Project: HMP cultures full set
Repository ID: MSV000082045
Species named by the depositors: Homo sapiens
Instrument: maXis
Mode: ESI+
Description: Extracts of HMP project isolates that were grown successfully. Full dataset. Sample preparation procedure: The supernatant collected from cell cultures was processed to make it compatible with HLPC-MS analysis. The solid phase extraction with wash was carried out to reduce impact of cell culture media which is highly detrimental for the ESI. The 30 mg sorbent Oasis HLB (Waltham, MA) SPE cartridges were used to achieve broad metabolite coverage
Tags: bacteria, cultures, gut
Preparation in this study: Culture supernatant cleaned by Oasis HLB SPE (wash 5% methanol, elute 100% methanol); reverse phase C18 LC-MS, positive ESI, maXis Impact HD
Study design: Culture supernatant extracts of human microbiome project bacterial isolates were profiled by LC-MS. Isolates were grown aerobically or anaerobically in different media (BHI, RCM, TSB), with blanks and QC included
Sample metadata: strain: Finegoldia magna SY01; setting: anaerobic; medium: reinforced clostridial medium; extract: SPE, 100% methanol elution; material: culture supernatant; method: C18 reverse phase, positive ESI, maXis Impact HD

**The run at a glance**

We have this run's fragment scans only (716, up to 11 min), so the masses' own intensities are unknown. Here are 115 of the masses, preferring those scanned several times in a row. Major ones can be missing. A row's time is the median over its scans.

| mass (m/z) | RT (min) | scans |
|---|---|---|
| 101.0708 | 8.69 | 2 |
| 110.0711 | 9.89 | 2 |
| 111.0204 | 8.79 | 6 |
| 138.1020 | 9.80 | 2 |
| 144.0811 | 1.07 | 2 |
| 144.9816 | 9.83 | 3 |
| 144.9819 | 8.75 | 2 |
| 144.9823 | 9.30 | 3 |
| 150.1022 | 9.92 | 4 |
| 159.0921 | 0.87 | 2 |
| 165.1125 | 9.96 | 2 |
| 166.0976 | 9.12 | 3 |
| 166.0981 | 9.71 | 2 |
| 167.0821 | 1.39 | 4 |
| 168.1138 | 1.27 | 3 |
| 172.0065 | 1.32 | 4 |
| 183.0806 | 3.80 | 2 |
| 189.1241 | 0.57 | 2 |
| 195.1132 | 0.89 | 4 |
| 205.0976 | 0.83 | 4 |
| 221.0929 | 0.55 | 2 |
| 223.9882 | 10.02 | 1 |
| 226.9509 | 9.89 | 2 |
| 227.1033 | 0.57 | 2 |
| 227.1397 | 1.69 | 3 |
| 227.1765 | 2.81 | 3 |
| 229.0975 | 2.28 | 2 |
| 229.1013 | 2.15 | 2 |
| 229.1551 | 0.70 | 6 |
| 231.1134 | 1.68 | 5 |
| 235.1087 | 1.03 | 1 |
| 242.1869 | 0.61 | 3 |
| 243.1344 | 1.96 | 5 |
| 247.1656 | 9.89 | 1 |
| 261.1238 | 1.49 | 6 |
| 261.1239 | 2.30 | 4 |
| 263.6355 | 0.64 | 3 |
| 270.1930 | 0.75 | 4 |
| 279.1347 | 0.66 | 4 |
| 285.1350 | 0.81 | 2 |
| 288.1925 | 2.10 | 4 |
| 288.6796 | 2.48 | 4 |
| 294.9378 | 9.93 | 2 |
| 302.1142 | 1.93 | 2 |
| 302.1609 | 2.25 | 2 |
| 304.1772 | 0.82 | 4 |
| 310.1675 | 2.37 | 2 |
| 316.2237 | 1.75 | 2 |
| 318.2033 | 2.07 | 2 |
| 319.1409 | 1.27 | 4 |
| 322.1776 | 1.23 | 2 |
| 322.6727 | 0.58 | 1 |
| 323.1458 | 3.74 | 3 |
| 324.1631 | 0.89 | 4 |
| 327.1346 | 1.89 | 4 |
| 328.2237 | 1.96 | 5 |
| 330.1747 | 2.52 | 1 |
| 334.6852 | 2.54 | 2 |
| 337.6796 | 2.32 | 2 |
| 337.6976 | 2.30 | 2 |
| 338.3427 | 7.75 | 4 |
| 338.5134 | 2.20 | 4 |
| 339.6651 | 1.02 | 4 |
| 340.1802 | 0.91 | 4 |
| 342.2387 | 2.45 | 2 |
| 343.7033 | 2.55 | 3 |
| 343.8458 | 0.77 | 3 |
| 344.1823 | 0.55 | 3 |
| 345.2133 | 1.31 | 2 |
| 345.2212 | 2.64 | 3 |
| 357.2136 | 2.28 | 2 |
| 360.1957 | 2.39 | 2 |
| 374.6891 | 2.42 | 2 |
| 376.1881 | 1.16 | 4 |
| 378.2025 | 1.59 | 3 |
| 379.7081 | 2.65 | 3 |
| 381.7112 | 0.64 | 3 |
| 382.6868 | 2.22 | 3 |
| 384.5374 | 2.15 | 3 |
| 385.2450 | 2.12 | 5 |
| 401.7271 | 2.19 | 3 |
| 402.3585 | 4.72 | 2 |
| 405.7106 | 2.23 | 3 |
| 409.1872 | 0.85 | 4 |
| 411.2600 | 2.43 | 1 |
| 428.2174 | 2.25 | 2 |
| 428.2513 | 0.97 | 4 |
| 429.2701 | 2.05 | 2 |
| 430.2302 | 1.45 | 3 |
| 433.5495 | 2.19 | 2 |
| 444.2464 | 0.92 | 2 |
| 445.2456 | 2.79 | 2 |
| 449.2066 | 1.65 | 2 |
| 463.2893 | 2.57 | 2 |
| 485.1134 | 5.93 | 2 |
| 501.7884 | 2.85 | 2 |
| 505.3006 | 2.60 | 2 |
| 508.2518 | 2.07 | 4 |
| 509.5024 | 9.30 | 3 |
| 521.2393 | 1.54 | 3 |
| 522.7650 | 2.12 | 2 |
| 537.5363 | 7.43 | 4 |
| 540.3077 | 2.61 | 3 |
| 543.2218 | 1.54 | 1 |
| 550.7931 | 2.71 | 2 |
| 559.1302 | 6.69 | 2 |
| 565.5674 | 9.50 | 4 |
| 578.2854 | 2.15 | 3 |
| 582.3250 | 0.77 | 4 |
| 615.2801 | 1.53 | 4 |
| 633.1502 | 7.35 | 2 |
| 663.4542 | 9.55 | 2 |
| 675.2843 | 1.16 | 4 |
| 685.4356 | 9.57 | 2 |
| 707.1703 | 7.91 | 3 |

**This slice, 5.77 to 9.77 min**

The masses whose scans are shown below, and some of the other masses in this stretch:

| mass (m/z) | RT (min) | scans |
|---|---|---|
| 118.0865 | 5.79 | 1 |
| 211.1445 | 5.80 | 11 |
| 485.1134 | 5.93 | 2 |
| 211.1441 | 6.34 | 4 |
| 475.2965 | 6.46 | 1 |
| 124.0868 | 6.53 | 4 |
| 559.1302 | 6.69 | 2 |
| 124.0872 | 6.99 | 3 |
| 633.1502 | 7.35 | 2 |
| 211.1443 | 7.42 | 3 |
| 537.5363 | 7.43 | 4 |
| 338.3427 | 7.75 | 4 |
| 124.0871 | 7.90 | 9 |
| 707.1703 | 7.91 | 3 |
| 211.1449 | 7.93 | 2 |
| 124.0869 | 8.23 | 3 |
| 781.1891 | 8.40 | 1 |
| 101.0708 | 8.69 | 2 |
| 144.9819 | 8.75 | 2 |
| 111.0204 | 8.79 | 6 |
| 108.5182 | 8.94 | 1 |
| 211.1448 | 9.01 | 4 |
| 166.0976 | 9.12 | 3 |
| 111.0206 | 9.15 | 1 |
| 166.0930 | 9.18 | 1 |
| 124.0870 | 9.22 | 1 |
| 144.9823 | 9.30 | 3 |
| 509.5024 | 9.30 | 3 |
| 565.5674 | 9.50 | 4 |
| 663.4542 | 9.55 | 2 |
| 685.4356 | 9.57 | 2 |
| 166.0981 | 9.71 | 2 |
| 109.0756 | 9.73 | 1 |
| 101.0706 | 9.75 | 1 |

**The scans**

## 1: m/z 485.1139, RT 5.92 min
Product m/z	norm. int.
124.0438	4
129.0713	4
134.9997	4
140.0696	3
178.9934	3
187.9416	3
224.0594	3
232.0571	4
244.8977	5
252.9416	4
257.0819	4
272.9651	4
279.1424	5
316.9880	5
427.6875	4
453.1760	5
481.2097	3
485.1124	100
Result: Best ion formula, uncertain: C23H21F3N2NaO3S+. Another ion of the same compound would help confirm this.
Peak formulas, by exact mass:
- m/z 124.0438 C3H10NO2S+
- m/z 129.0713 C7H10FO+
- m/z 140.0696 C7H10NO2+
- m/z 485.1124 precursor

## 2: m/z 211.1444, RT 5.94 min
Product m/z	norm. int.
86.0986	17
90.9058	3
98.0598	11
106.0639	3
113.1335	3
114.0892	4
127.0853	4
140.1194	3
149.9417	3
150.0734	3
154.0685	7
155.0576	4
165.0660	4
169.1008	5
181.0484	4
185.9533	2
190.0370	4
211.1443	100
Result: Ion C11H19N2O2+, likely [M+H]+ of C11H18N2O2; structure open.

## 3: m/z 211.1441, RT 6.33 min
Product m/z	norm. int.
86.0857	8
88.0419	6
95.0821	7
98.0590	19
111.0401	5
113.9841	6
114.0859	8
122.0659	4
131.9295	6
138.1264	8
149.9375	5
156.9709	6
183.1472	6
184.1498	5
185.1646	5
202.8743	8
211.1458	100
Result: Ion C11H19N2O2+, likely [M+H]+ of C11H18N2O2; structure open.

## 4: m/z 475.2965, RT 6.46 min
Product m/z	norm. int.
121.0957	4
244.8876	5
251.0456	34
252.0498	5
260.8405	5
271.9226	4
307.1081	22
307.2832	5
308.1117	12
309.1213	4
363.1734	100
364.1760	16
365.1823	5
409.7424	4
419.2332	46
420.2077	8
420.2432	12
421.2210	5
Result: Tentatively bis(2,4-ditert-butylphenyl) hydrogen phosphate, CC(C)(C)c1ccc(OP(=O)(O)Oc2ccc(C(C)(C)C)cc2C(C)(C)C)c(C(C)(C)C)c1 (C28H43O4P, [M+H]+).
Possible structures for C28H43O4P [M+H]+ (probability):
- bis(2,4-ditert-butylphenyl) hydrogen phosphate, CC(C)(C)c1ccc(OP(=O)(O)Oc2ccc(C(C)(C)C)cc2C(C)(C)C)c(C(C)(C)C)c1: 0.53
- bis(3,5-ditert-butylphenyl) hydrogen phosphate, CC(C)(C)c1cc(OP(=O)(O)Oc2cc(C(C)(C)C)cc(C(C)(C)C)c2)cc(C(C)(C)C)c1: 0.04
- other: 0.43
Peak formulas, by exact mass:
- m/z 251.0456 C12H12O4P+
- m/z 307.1081 C16H20O4P+
- m/z 363.1734 C20H28O4P+
- m/z 419.2332 C24H36O4P+ (loss of C4H8)
- m/z 420.2432 C24H37O4P+•

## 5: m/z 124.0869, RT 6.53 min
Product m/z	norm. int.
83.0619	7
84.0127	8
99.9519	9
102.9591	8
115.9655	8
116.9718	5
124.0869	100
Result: The ion is C6H10N3+. A better scan would help confirm this.

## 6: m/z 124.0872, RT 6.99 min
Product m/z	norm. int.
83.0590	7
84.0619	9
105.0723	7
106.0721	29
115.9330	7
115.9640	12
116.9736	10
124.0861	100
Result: The ion is C6H10N3+. A better scan would help confirm this.

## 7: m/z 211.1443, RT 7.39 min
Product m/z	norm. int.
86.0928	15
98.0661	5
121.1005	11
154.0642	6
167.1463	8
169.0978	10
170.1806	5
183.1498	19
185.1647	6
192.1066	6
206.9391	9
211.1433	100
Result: Ion C11H19N2O2+, likely [M+H]+ of C11H18N2O2; structure open.

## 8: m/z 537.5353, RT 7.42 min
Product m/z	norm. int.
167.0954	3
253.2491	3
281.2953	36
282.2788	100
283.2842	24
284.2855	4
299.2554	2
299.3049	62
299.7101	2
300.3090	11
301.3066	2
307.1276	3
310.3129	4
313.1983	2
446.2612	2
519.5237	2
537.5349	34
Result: [M+H]+ of C34H68N2O2; a weak lead is N-[2-(hexadecanoylamino)ethyl]hexadecanamide, CCCCCCCCCCCCCCCC(=O)NCCNC(=O)CCCCCCCCCCCCCCC or something close to it. Class: Fatty Acyls.
Peak formulas, by exact mass:
- m/z 281.2953 C18H37N2+
- m/z 282.2788 C18H36NO+
- m/z 299.3049 C18H39N2O+
- m/z 537.5349 precursor

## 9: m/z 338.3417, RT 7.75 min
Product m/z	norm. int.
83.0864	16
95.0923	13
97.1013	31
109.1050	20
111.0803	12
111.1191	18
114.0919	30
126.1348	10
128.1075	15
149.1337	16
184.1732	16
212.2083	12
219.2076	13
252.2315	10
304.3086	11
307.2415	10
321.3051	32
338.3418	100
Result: Best ion formula, uncertain: C22H44NO+.

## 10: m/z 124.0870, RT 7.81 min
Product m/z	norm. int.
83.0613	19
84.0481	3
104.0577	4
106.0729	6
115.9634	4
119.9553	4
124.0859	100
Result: The ion is C6H10N3+.

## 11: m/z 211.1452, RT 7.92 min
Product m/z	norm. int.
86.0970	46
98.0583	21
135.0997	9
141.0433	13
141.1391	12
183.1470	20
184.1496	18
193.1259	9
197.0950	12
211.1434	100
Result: Best ion formula, uncertain: C11H19N2O2+.

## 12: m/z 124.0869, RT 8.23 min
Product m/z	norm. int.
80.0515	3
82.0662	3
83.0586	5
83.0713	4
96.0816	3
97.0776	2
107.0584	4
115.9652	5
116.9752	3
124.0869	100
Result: The ion is C6H10N3+.

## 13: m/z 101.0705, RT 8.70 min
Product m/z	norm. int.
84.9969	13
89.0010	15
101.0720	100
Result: Best ion formula, uncertain: C4H9N2O+. A better scan would help confirm this.

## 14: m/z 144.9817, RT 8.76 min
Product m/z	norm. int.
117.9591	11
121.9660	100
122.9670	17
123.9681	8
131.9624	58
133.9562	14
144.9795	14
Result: Likely inorganic or metal-containing ion.

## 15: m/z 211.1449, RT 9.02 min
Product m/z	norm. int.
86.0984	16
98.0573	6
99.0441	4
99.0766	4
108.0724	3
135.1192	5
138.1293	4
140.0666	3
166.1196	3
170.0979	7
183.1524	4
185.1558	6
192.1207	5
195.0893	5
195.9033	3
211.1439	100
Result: The ion is C11H19N2O2+. A better scan would help confirm this.

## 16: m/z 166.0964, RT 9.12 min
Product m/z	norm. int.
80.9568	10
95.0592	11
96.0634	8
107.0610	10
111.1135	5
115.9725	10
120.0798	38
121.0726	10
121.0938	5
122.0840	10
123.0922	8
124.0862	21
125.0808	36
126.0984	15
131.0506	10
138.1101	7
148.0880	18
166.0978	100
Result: Best ion formula, uncertain: C8H12N3O+. A better scan would help confirm this.

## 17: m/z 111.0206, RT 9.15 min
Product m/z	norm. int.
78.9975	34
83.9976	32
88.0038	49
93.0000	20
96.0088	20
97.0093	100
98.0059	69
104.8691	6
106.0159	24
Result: The ion is C2H8O3P+. A better scan would help confirm this. Much of the strong signal is not assigned to this ion.

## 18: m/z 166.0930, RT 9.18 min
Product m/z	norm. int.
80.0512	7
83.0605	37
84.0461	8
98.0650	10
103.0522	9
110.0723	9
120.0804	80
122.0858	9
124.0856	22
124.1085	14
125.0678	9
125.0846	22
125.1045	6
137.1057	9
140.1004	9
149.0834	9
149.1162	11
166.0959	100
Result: Formula: undetermined. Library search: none.

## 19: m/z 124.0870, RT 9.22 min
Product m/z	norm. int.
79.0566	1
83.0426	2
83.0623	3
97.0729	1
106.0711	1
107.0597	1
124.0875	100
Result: Best ion formula, uncertain: C6H10N3+.

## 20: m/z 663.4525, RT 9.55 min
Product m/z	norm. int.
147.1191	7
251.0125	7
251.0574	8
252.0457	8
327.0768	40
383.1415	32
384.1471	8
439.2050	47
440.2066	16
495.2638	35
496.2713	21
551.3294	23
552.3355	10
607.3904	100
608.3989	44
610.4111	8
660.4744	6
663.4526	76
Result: Formula C42H63O4P, ion [M+H]+. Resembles Tris(2,4-di-tert-butylphenyl)phosphate (CC(C)(C)c1ccc(OP(=O)(Oc2ccc(C(C)(C)C)cc2C(C)(C)C)Oc2ccc(C(C)(C)C)cc2C(C)(C)C)c(C(C)(C)C)c1) but not peak for peak; possibly an isomer.
Peak formulas, by exact mass:
- m/z 327.0768 C18H16O4P+
- m/z 383.1415 C22H24O4P+
- m/z 439.2050 C26H32O4P+
- m/z 495.2638 C30H40O4P+
- m/z 496.2713 C30H41O4P+•
- m/z 551.3294 C34H48O4P+
- m/z 607.3904 C38H56O4P+ (loss of C4H8)
- m/z 608.3989 C38H57O4P+•
- m/z 663.4526 precursor

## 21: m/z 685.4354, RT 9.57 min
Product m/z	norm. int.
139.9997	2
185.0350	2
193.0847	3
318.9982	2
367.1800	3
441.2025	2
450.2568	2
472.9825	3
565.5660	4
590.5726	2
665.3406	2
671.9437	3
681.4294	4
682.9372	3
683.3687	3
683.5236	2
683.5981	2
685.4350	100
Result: Elutes with scan 20, and the two masses fit one molecule, C42H63O4P, as [M+H]+ there and [M+Na]+ here. So this ion is probably C42H63NaO4P+.

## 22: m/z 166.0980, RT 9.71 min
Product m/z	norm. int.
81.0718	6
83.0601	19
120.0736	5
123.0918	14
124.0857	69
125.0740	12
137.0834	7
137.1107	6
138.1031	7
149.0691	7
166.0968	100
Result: Best ion formula, uncertain: C8H12N3O+. A better scan would help confirm this.

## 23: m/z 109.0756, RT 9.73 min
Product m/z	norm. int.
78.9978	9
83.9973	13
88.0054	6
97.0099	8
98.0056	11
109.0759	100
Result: Best ion formula, uncertain: C6H9N2+.

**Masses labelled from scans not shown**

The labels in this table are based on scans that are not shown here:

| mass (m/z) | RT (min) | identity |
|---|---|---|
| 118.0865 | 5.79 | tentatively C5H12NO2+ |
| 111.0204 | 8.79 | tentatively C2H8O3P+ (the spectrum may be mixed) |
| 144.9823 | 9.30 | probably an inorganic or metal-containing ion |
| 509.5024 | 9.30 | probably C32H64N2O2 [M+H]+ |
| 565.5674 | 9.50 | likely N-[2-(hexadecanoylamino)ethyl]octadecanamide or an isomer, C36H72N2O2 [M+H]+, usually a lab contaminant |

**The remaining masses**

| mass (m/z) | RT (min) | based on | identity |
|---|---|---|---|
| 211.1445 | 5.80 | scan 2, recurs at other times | probably C11H18N2O2 [M+H]+ (perhaps background, or a peak's tail) |
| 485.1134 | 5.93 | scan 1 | tentatively C23H21F3N2NaO3S+ |
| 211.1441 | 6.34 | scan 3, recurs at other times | probably C11H18N2O2 [M+H]+ (perhaps background, or a peak's tail) |
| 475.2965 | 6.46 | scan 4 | tentatively bis(2,4-ditert-butylphenyl) hydrogen phosphate, C28H43O4P [M+H]+, usually a lab contaminant |
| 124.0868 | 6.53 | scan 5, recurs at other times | probably C6H10N3+ (perhaps background, or a peak's tail) |
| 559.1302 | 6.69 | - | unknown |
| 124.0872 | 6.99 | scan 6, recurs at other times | probably C6H10N3+ (perhaps background, or a peak's tail) |
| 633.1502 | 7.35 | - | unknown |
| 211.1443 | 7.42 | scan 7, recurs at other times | probably C11H18N2O2 [M+H]+ (perhaps background, or a peak's tail) |
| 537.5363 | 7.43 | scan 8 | tentatively N-[2-(hexadecanoylamino)ethyl]hexadecanamide or an isomer, C34H68N2O2 [M+H]+, usually a lab contaminant |
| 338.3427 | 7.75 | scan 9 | tentatively C22H44NO+ |
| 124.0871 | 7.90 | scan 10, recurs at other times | probably C6H10N3+ (perhaps background, or a peak's tail) |
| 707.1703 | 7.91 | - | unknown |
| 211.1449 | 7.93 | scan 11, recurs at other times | tentatively C11H19N2O2+ (perhaps background, or a peak's tail) |
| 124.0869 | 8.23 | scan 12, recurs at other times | probably C6H10N3+ (perhaps background, or a peak's tail) |
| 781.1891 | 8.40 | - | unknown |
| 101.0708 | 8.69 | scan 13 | tentatively C4H9N2O+ |
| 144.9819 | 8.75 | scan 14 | probably an inorganic or metal-containing ion |
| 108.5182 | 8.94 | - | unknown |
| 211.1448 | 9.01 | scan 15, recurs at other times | probably C11H19N2O2+ (perhaps background, or a peak's tail) |
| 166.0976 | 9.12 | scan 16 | tentatively C8H12N3O+ |
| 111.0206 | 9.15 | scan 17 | probably C2H8O3P+ (the spectrum may be mixed) |
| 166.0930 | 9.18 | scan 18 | unknown |
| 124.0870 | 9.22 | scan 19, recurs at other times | tentatively C6H10N3+ (perhaps background, or a peak's tail) |
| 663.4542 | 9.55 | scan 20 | tentatively Tris(2,4-di-tert-butylphenyl)phosphate or an isomer, C42H63O4P [M+H]+, usually a lab contaminant |
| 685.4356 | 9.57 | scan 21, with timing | probably [M+Na]+ of the molecule that gives 663.4542 (tentatively Tris(2,4-di-tert-butylphenyl)phosphate or an isomer), usually a lab contaminant |
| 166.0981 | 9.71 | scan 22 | tentatively C8H12N3O+ |
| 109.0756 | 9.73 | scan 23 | tentatively C6H9N2+ |
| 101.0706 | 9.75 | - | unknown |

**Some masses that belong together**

- At 9.55 min, 2 masses probably come from one molecule, tentatively Tris(2,4-di-tert-butylphenyl)phosphate or an isomer (C42H63O4P), usually a lab contaminant: 663.4542 [M+H]+ and 685.4356 [M+Na]+.